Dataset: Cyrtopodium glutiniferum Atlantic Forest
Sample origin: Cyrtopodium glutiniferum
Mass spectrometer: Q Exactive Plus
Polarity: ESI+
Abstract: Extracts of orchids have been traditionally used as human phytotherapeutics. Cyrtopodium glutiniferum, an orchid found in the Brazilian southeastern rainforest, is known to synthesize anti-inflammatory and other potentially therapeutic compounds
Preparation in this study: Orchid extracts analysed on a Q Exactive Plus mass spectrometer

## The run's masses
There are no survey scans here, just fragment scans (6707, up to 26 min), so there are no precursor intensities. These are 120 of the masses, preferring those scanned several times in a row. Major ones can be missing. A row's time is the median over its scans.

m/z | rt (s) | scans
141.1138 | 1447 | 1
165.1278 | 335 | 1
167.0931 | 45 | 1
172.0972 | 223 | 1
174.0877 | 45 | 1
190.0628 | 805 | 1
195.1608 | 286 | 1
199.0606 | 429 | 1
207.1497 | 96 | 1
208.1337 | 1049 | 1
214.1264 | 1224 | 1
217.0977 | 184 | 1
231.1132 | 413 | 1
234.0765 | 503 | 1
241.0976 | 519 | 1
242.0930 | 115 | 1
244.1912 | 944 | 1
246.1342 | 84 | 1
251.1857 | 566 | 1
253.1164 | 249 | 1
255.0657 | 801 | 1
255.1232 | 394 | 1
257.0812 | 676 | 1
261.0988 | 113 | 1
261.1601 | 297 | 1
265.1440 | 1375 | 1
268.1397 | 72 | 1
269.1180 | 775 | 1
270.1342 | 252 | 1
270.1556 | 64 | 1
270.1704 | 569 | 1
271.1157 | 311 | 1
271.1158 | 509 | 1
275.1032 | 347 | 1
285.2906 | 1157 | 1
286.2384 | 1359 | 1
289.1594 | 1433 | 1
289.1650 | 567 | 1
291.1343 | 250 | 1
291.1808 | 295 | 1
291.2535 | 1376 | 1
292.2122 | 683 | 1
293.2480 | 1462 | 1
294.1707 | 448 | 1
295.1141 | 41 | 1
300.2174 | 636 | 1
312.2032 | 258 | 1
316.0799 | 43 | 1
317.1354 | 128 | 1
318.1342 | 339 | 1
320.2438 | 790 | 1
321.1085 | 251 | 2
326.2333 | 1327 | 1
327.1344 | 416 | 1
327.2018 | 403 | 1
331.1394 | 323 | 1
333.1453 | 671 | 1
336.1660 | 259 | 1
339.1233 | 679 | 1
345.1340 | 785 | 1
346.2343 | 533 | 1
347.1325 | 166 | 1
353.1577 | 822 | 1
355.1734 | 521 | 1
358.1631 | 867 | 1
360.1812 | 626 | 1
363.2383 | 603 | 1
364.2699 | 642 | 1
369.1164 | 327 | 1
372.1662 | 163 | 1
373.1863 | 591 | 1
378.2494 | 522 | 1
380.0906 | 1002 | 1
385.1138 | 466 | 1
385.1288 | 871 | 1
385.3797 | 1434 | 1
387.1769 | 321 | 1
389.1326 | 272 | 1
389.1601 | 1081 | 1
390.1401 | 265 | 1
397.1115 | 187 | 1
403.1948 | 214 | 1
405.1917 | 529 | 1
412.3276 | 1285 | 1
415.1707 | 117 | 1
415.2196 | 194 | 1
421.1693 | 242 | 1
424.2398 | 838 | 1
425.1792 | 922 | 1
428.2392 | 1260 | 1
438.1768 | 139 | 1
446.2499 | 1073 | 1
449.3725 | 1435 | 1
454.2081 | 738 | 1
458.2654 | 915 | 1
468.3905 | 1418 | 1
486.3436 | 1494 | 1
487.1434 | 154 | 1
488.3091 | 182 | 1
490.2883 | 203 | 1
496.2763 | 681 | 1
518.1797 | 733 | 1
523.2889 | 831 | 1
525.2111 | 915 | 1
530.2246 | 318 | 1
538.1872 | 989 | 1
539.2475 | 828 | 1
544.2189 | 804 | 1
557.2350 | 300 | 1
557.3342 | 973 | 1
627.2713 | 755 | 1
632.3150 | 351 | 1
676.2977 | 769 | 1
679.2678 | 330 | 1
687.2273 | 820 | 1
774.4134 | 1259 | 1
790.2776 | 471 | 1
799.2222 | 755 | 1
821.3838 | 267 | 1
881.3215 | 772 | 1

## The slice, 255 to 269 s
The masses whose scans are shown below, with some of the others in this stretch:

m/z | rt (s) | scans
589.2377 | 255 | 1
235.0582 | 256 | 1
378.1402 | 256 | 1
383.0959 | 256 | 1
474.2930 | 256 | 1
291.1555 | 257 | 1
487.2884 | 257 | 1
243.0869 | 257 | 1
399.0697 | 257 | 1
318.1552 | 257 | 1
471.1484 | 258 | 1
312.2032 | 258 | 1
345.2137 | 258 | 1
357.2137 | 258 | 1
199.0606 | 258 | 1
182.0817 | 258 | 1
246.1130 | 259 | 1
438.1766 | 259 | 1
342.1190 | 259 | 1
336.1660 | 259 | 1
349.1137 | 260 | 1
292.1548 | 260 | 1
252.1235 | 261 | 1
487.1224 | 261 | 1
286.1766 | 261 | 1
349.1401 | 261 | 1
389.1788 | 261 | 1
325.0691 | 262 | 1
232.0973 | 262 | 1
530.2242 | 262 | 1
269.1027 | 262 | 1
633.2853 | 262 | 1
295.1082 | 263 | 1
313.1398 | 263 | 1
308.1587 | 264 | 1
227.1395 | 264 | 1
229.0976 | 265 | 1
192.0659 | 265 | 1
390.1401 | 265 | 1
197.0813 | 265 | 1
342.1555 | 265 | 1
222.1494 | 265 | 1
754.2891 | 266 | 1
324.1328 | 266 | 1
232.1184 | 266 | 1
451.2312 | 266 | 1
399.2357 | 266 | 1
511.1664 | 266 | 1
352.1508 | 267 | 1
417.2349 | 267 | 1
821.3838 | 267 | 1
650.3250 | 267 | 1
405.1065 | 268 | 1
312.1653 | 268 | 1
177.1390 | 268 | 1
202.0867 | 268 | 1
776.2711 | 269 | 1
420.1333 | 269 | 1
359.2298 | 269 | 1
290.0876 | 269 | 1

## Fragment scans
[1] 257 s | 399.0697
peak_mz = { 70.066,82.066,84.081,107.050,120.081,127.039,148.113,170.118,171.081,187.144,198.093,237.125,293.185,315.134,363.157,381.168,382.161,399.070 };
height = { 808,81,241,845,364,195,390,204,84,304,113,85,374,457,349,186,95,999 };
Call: Low-mass fragments fit 148.113 C10H14N+, 127.039 C6H7O3+, 120.081 C8H10N+, 107.050 C7H7O+, 84.081 C5H10N+, 82.066 C5H8N+, 70.066 C4H8N+. Formula: undetermined. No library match.

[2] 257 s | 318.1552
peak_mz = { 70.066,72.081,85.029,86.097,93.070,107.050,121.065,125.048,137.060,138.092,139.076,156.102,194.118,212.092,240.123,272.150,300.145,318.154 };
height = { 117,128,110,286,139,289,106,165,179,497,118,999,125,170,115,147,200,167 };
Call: Ion C14H24NO7+, likely [M+H]+ of C14H23NO7; structure open.
Peaks: 70.066 = C4H8N+; 72.081 = C4H10N+; 85.029 = C4H5O2+; 86.097 = C5H12N+; 93.070 = C7H9+; 107.050 = C7H7O+; 121.065 = C8H9O+; 125.048 = C6H7NO2+•; 137.060 = C8H9O2+; 138.092 = C8H12NO+; 139.076 = C8H11O2+; 156.102 = C8H14NO2+; 194.118 = C11H16NO2+; 212.092 = C10H14NO4+; 240.123 = C12H18NO4+; 318.154 = C14H24NO7+ precursor

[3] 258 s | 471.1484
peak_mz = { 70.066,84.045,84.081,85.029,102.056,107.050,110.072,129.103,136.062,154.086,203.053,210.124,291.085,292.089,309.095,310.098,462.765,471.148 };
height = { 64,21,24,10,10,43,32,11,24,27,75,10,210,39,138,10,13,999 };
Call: Precursor loses C6H10O5 to 309.095, C6H12O6 to 291.085. Low-mass fragments fit 129.103 C6H13N2O+, 110.072 C5H8N3+, 107.050 C7H7O+, 84.081 C5H10N+, 84.045 C4H6NO+, 70.066 C4H8N+. Formula: undetermined. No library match.

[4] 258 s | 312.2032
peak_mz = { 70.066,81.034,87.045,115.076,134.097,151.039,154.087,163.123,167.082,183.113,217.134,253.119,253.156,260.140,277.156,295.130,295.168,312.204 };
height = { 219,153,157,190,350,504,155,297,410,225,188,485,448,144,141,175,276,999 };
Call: Low-mass fragments fit 167.082 C8H11N2O2+, 163.123 C10H15N2+, 134.097 C9H12N+, 87.045 C4H7O2+, 81.034 C5H5O+, 70.066 C4H8N+. Formula: undetermined. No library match.

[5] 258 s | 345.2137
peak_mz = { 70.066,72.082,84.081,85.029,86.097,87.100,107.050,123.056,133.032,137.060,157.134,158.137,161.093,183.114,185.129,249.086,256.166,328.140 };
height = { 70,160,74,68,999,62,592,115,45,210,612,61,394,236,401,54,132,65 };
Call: Ion C15H29N4O5+, likely [M+H]+ of C15H28N4O5; structure open. Likely class: Polypeptides.
Possible structures for C15H28N4O5 [M+H]+ (probability): CC(C)CC(N)C(=O)NC(C)C(=O)NC(C)C(=O)NC(C)C(=O)O: 9%; CCC(C)C(NC(=O)C(C)N)C(=O)NC(C)C(=O)NC(C)C(=O)O (in silico): 6%; CC(C)CC(NC(=O)C(C)N)C(=O)NC(C)C(=O)NC(C)C(=O)O (in silico): 6%; other: 79%
Peaks: 70.066 = C4H8N+; 72.082 = C4H10N+; 84.081 = C5H10N+; 85.029 = C4H5O2+; 86.097 = C5H12N+; 107.050 = C7H7O+; 123.056 = C6H7N2O+; 137.060 = C8H9O2+; 157.134 = C8H17N2O+; 161.093 = C6H13N2O3+; 183.114 = C9H15N2O2+; 185.129 = C9H17N2O2+

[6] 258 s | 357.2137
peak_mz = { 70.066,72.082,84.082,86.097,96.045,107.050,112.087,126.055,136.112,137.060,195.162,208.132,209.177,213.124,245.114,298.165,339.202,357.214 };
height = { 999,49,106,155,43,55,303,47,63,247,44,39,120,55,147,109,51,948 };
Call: Best ion formula, uncertain: C16H29N4O5+. This spectrum alone may not be enough to confirm it.
Possible structures for C16H28N4O5 [M+H]+ (probability): CC(=O)NC(C)C(=O)NC(CCCCN)C(=O)N1CCCC1C(=O)O (in silico): 10%; other: 90%
Peaks: 70.066 = C4H8N+; 72.082 = C4H10N+; 84.082 = C5H10N+; 86.097 = C5H12N+; 96.045 = C5H6NO+; 107.050 = C7H7O+; 112.087 = C5H10N3+; 126.055 = C6H8NO2+; 136.112 = C9H14N+; 137.060 = C8H9O2+; 195.162 = C10H19N4+; 209.177 = C11H21N4+; 213.124 = C10H17N2O3+; 245.114 = C10H17N2O5+; 298.165 = C13H22N4O4+•; 357.214 = C16H29N4O5+ precursor

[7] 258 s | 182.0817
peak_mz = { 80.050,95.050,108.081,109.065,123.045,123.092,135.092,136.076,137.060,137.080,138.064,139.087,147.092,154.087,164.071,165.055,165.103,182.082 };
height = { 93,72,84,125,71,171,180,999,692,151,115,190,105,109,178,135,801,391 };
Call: Ion C9H12NO3+, likely [M+H]+ of C9H11NO3; structure open.
Peaks: 80.050 = C5H6N+; 95.050 = C6H7O+; 108.081 = C7H10N+; 109.065 = C7H9O+; 123.045 = C7H7O2+; 136.076 = C8H10NO+; 137.060 = C8H9O2+; 154.087 = C8H12NO2+; 164.071 = C9H10NO2+; 165.055 = C9H9O3+; 182.082 = C9H12NO3+ precursor

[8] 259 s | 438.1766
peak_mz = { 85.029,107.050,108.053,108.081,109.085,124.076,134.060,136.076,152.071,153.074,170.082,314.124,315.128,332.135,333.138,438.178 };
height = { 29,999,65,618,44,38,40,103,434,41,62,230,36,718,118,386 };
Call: Best ion formula, uncertain: C21H28NO9+.
Peaks: 107.050 = C7H7O+; 108.081 = C7H10N+; 136.076 = C8H10NO+; 152.071 = C8H10NO2+; 170.082 = C8H12NO3+; 314.124 = C14H20NO7+; 438.178 = C21H28NO9+ precursor

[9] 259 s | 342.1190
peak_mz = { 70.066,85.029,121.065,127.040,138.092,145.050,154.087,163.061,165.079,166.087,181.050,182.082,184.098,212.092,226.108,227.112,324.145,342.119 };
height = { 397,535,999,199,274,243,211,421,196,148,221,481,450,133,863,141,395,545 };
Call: Ion C15H20NO8+, likely [M+H]+ of C15H19NO8; structure open.
Peaks: 70.066 = C4H8N+; 85.029 = C4H5O2+; 121.065 = C8H9O+; 127.040 = C6H7O3+; 138.092 = C8H12NO+; 145.050 = C6H9O4+; 154.087 = C8H12NO2+; 163.061 = C6H11O5+; 165.079 = C9H11NO2+•; 166.087 = C9H12NO2+; 181.050 = C9H9O4+; 182.082 = C9H12NO3+; 184.098 = C9H14NO3+; 212.092 = C10H14NO4+; 226.108 = C11H16NO4+; 342.119 = C15H20NO8+ precursor

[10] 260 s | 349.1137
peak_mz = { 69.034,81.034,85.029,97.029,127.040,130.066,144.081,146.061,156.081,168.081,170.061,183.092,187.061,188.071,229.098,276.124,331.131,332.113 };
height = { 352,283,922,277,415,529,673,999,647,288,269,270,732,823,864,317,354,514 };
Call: Reads as calcium adduct ion (CaC9H24N3O7Na+).

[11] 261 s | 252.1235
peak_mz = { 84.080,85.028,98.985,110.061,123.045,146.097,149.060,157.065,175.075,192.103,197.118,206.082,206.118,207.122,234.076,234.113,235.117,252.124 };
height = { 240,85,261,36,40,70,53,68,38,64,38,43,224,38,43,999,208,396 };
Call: Ion C13H18NO4+, likely [M+H]+ of C13H17NO4; structure open.
Peaks: 84.080 = C5H10N+; 85.028 = C4H5O2+; 123.045 = C7H7O2+; 146.097 = C10H12N+; 149.060 = C9H9O2+; 157.065 = C11H9O+; 192.103 = C11H14NO2+; 206.082 = C11H12NO3+; 206.118 = C12H16NO2+; 234.113 = C13H16NO3+; 252.124 = C13H18NO4+ precursor

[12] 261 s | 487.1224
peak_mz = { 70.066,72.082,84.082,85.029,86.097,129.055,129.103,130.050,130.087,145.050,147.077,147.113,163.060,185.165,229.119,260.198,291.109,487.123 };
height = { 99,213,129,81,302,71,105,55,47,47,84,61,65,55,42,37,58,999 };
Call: Low-mass fragments fit 130.087 C6H12NO2+, 130.050 C5H8NO3+, 129.103 C6H13N2O+, 129.055 C6H9O3+, 86.097 C5H12N+, 85.029 C4H5O2+, 84.082 C5H10N+, 72.082 C4H10N+, 70.066 C4H8N+. Formula: undetermined. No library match.

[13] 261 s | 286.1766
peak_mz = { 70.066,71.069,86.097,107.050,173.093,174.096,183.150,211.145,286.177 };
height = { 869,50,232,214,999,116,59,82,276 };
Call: [M+H]+ of C13H23N3O4; a weak lead is Ile-Pro-Gly, CCC(C)C(N)C(=O)N1CCCC1C(=O)NCC(=O)O or something close to it. Likely class: Carboxylic acids and derivatives.
Peaks: 70.066 = C4H8N+; 86.097 = C5H12N+; 107.050 = C7H7O+; 173.093 = C7H13N2O3+; 183.150 = C10H19N2O+; 211.145 = C11H19N2O2+; 286.177 = C13H24N3O4+ precursor

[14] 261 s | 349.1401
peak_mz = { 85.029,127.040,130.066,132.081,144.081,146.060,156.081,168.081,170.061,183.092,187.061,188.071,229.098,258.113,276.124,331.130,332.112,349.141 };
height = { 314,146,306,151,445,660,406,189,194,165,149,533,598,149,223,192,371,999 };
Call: Ion C17H21N2O6+, likely [M+H]+ of C17H20N2O6; structure open.
Peaks: 85.029 = C4H5O2+; 127.040 = C6H7O3+; 130.066 = C9H8N+; 132.081 = C9H10N+; 144.081 = C10H10N+; 146.060 = C9H8NO+; 156.081 = C11H10N+; 168.081 = C12H10N+; 170.061 = C11H8NO+; 183.092 = C12H11N2+; 187.061 = C8H11O5+; 188.071 = C11H10NO2+; 229.098 = C13H13N2O2+; 258.113 = C15H16NO3+; 276.124 = C15H18NO4+; 331.130 = C17H19N2O5+; 349.141 = C17H21N2O6+ precursor

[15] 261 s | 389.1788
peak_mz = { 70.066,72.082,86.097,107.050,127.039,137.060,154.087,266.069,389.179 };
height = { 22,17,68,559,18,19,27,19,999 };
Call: Elutes with scan 5, and together they fit one molecule, C15H28N4O5, as [M+H]+ there and [M+2Na-H]+ here. Going by this scan only: Low-mass fragments fit 107.050 C7H7O+, 86.097 C5H12N+. Formula: undetermined. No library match.

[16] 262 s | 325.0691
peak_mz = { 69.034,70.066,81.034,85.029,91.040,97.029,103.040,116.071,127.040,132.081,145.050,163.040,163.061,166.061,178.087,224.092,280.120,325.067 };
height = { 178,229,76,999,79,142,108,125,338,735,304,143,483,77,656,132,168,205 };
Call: Low-mass fragments fit 132.081 C9H10N+, 127.040 C6H7O3+, 116.071 C5H10NO2+, 103.040 C4H7O3+, 97.029 C5H5O2+, 91.040 C3H7O3+, 85.029 C4H5O2+, 81.034 C5H5O+. Formula: undetermined. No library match.

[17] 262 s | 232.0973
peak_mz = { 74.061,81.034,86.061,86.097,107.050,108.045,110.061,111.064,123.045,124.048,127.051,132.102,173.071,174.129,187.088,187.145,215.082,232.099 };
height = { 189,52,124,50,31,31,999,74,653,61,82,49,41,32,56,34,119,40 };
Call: Ion C13H14NO3+, likely [M+H]+ of C13H13NO3; structure open.
Peaks: 74.061 = C3H8NO+; 81.034 = C5H5O+; 86.061 = C4H8NO+; 110.061 = C6H8NO+; 123.045 = C7H7O2+; 232.099 = C13H14NO3+ precursor

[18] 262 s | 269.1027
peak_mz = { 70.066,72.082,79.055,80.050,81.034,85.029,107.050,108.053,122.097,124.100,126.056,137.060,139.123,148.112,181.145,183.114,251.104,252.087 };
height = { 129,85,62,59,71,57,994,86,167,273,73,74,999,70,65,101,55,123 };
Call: Precursor loses C6H10O5 to 107.050. Low-mass fragments fit 126.056 C6H8NO2+, 122.097 C8H12N+, 107.050 C7H7O+, 85.029 C4H5O2+, 81.034 C5H5O+, 80.050 C5H6N+, 79.055 C6H7+, 72.082 C4H10N+. Formula: undetermined. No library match.

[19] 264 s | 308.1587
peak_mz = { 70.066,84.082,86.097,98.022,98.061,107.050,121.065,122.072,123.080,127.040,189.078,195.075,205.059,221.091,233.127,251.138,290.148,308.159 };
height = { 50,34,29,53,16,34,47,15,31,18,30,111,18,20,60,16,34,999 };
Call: Elutes with scan 13, and the two masses fit one molecule, C13H23N3O4, as [M+H]+ there and [M+Na]+ here. The ion is then C13H23N3NaO4+.
Peaks: 70.066 = C4H8N+; 84.082 = C5H10N+; 86.097 = C5H12N+; 98.022 = C2H5NNaO2+; 98.061 = C5H8NO+; 107.050 = C7H7O+; 121.065 = C8H9O+; 123.080 = C8H11O+; 127.040 = C6H7O3+; 189.078 = C9H12NNaO2+•; 195.075 = C7H12N2NaO3+; 205.059 = C8H10N2NaO3+; 221.091 = C9H14N2NaO3+; 233.127 = C11H18N2NaO2+; 251.138 = C11H20N2NaO3+; 308.159 = C13H23N3NaO4+ precursor

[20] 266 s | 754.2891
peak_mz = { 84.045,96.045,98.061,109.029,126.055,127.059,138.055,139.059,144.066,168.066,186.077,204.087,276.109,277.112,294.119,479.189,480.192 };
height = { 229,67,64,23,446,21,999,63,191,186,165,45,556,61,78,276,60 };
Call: [M+H-H2O]+ of C30H49N3O20; a weak lead is CC(=O)NC1C(OC2C(CO)OC(O)C(NC(C)=O)C2OC(C)C(=O)O)OC(CO)C(OC2OC(CO)C(O)C(OC(C)C(=O)O)C2NC(C)=O)C1O or something close to it. Likely class: Organooxygen compounds.
Possible structures for C30H49N3O20 [M+H-H2O]+ (probability): CC(=O)NC1C(OC2C(CO)OC(O)C(NC(C)=O)C2OC(C)C(=O)O)OC(CO)C(OC2OC(CO)C(O)C(OC(C)C(=O)O)C2NC(C)=O)C1O: 17%; other: 83%
Peaks: 84.045 = C4H6NO+; 96.045 = C5H6NO+; 98.061 = C5H8NO+; 126.055 = C6H8NO2+; 138.055 = C7H8NO2+; 144.066 = C6H10NO3+; 168.066 = C8H10NO3+; 186.077 = C8H12NO4+; 204.087 = C8H14NO5+; 276.109 = C11H18NO7+; 294.119 = C11H20NO8+; 479.189 = C19H31N2O12+

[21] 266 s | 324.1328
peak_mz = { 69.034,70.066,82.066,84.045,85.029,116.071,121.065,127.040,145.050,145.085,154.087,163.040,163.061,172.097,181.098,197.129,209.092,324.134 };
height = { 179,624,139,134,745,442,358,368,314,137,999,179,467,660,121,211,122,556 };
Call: Appears at about the same time as scan 13, and together they fit one molecule, C13H23N3O4, as [M+H]+ there and [M+K]+ here. From this scan alone: Low-mass fragments fit 172.097 C8H14NO3+, 154.087 C8H12NO2+, 145.050 C6H9O4+, 127.040 C6H7O3+, 121.065 C8H9O+, 116.071 C5H10NO2+, 85.029 C4H5O2+, 84.045 C4H6NO+, 82.066 C5H8N+, 70.066 C4H8N+, 69.034 C4H5O+. Formula: undetermined. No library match.

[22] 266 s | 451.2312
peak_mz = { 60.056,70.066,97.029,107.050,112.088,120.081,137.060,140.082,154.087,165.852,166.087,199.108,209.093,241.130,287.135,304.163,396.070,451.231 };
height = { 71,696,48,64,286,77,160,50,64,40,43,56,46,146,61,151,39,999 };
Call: [M+H]+ of C20H30N6O6; a weak lead is Arg-Phe-Glu, NC(N)=NCCCC(N)C(=O)NC(Cc1ccccc1)C(=O)NC(CCC(=O)O)C(=O)O or something close to it.
Peaks: 70.066 = C4H8N+; 97.029 = C5H5O2+; 107.050 = C7H7O+; 112.088 = C5H10N3+; 120.081 = C8H10N+; 137.060 = C8H9O2+; 154.087 = C8H12NO2+; 166.087 = C9H12NO2+; 199.108 = C9H15N2O3+; 209.093 = C10H13N2O3+; 304.163 = C11H22N5O5+; 451.231 = C20H31N6O6+ precursor

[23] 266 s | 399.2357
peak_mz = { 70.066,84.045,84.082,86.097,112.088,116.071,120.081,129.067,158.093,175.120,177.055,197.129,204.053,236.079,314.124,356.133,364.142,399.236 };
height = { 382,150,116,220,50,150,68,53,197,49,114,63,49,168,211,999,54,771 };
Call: Ion formula C17H31N6O5+; adduct and structure open.

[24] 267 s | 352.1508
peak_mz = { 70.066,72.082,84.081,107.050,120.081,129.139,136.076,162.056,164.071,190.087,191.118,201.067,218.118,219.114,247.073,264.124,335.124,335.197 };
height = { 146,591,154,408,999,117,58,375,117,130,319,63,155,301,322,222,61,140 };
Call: Ion C16H22N3O6+, likely [M+H]+ of C16H21N3O6; structure open.
Peaks: 70.066 = C4H8N+; 72.082 = C4H10N+; 84.081 = C5H10N+; 107.050 = C7H7O+; 120.081 = C8H10N+; 129.139 = C7H17N2+; 136.076 = C8H10NO+; 162.056 = C9H8NO2+; 164.071 = C9H10NO2+; 190.087 = C11H12NO2+; 191.118 = C11H15N2O+; 201.067 = C11H9N2O2+; 218.118 = C13H16NO2+; 219.114 = C12H15N2O2+; 247.073 = C12H11N2O4+; 264.124 = C14H18NO4+

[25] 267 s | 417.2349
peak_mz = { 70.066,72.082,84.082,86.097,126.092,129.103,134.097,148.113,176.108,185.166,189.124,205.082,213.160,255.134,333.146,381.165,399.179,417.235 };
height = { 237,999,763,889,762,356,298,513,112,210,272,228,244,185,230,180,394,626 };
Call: Low-mass fragments fit 148.113 C10H14N+, 134.097 C9H12N+, 129.103 C6H13N2O+, 126.092 C7H12NO+, 86.097 C5H12N+, 84.082 C5H10N+, 72.082 C4H10N+, 70.066 C4H8N+. Ranked ion formulas (unconfirmed): C18H33N4O7+ 0.18. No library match.

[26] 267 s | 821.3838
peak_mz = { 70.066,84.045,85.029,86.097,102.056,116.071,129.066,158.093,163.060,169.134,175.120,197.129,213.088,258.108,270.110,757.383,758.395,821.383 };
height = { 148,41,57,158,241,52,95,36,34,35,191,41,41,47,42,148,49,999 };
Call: Low-mass fragments fit 169.134 C9H17N2O+, 158.093 C6H12N3O2+, 129.066 C5H9N2O2+, 116.071 C5H10NO2+, 102.056 C4H8NO2+, 86.097 C5H12N+, 85.029 C4H5O2+, 84.045 C4H6NO+, 70.066 C4H8N+. Formula: undetermined. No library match.

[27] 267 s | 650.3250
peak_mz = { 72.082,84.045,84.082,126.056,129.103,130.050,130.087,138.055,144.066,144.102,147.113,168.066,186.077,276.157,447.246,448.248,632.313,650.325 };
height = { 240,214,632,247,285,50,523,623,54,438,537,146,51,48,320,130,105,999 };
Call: Best ion formula, uncertain: C27H48N5O13+.
Peaks: 72.082 = C4H10N+; 84.045 = C4H6NO+; 84.082 = C5H10N+; 126.056 = C6H8NO2+; 129.103 = C6H13N2O+; 130.050 = C5H8NO3+; 130.087 = C6H12NO2+; 138.055 = C7H8NO2+; 144.066 = C6H10NO3+; 144.102 = C7H14NO2+; 147.113 = C6H15N2O2+; 168.066 = C8H10NO3+; 186.077 = C8H12NO4+; 276.157 = C11H22N3O5+; 447.246 = C18H39O12+; 650.325 = C27H48N5O13+ precursor

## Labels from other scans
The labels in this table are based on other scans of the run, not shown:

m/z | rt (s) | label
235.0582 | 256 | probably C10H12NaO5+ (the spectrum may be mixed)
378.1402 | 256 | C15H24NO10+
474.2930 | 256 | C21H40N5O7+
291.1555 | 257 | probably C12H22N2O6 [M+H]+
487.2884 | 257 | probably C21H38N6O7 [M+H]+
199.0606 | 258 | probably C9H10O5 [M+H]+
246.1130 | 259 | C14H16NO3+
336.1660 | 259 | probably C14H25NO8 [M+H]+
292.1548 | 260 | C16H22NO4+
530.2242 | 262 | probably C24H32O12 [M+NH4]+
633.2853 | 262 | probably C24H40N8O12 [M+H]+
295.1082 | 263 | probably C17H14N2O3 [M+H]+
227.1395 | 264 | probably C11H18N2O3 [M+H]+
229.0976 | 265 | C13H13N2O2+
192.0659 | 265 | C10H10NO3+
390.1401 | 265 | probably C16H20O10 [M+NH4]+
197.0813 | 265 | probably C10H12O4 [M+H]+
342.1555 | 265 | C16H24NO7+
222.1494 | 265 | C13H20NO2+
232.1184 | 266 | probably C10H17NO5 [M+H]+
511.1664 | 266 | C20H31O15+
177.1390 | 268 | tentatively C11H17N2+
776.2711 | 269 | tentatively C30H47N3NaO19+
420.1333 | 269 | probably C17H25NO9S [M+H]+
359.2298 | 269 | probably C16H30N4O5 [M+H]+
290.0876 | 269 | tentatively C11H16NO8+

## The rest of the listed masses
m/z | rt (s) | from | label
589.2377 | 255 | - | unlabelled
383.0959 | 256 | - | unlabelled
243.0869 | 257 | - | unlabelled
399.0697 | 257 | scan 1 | unlabelled
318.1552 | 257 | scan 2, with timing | probably [M+H-H2O]+ of the molecule that gives 336.1660 (C14H25NO8)
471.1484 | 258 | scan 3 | unlabelled
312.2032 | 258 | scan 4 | unlabelled
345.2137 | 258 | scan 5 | probably C15H28N4O5 [M+H]+
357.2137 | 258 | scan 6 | tentatively C16H29N4O5+
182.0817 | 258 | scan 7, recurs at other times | probably C9H11NO3 [M+H]+ (perhaps background, or a peak's tail)
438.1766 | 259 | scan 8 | tentatively C21H28NO9+
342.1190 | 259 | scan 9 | probably C15H19NO8 [M+H]+
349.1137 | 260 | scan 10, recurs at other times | probably a calcium adduct ion (perhaps background, or a peak's tail)
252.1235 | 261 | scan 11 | probably C13H17NO4 [M+H]+
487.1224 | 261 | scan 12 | unlabelled
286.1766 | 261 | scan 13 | tentatively Ile-Pro-Gly or an isomer, C13H23N3O4 [M+H]+
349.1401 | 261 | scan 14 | probably C17H20N2O6 [M+H]+
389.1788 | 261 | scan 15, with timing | probably [M+2Na-H]+ of the molecule that gives 345.2137 (C15H28N4O5)
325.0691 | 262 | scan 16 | unlabelled
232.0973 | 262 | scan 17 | probably C13H13NO3 [M+H]+
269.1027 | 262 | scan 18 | unlabelled
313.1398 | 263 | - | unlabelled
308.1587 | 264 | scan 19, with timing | probably [M+Na]+ of the molecule that gives 286.1766 (tentatively Ile-Pro-Gly or an isomer)
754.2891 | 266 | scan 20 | tentatively CC(=O)NC1C(OC2C(CO)OC(O)C(NC(C)=O)C2OC(C)C(=O)O)OC(CO)C(OC2OC(CO)C(O)C(OC(C)C(=O)O)C2NC(C)=O)C1O or an isomer, C30H49N3O20 [M+H-H2O]+
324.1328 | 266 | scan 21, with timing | probably [M+K]+ of the molecule that gives 286.1766 (tentatively Ile-Pro-Gly or an isomer)
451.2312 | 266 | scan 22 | tentatively Arg-Phe-Glu or an isomer, C20H30N6O6 [M+H]+
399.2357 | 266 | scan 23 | probably C17H31N6O5+
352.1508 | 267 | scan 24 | probably C16H21N3O6 [M+H]+
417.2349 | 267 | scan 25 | unlabelled
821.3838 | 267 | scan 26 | unlabelled
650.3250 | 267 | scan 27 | tentatively C27H48N5O13+
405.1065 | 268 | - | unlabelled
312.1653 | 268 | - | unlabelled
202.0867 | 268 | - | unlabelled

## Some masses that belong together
- At 258 s, 2 masses probably come from one molecule, C15H28N4O5: 345.2137 [M+H]+ and 389.1788 [M+2Na-H]+.
- At 259 s, 2 masses probably come from one molecule, C14H25NO8: 336.1660 [M+H]+ and 318.1552 [M+H-H2O]+.
- At 261 s, 3 masses probably come from one molecule, tentatively Ile-Pro-Gly or an isomer (C13H23N3O4): 286.1766 [M+H]+, 308.1587 [M+Na]+ and 324.1328 [M+K]+.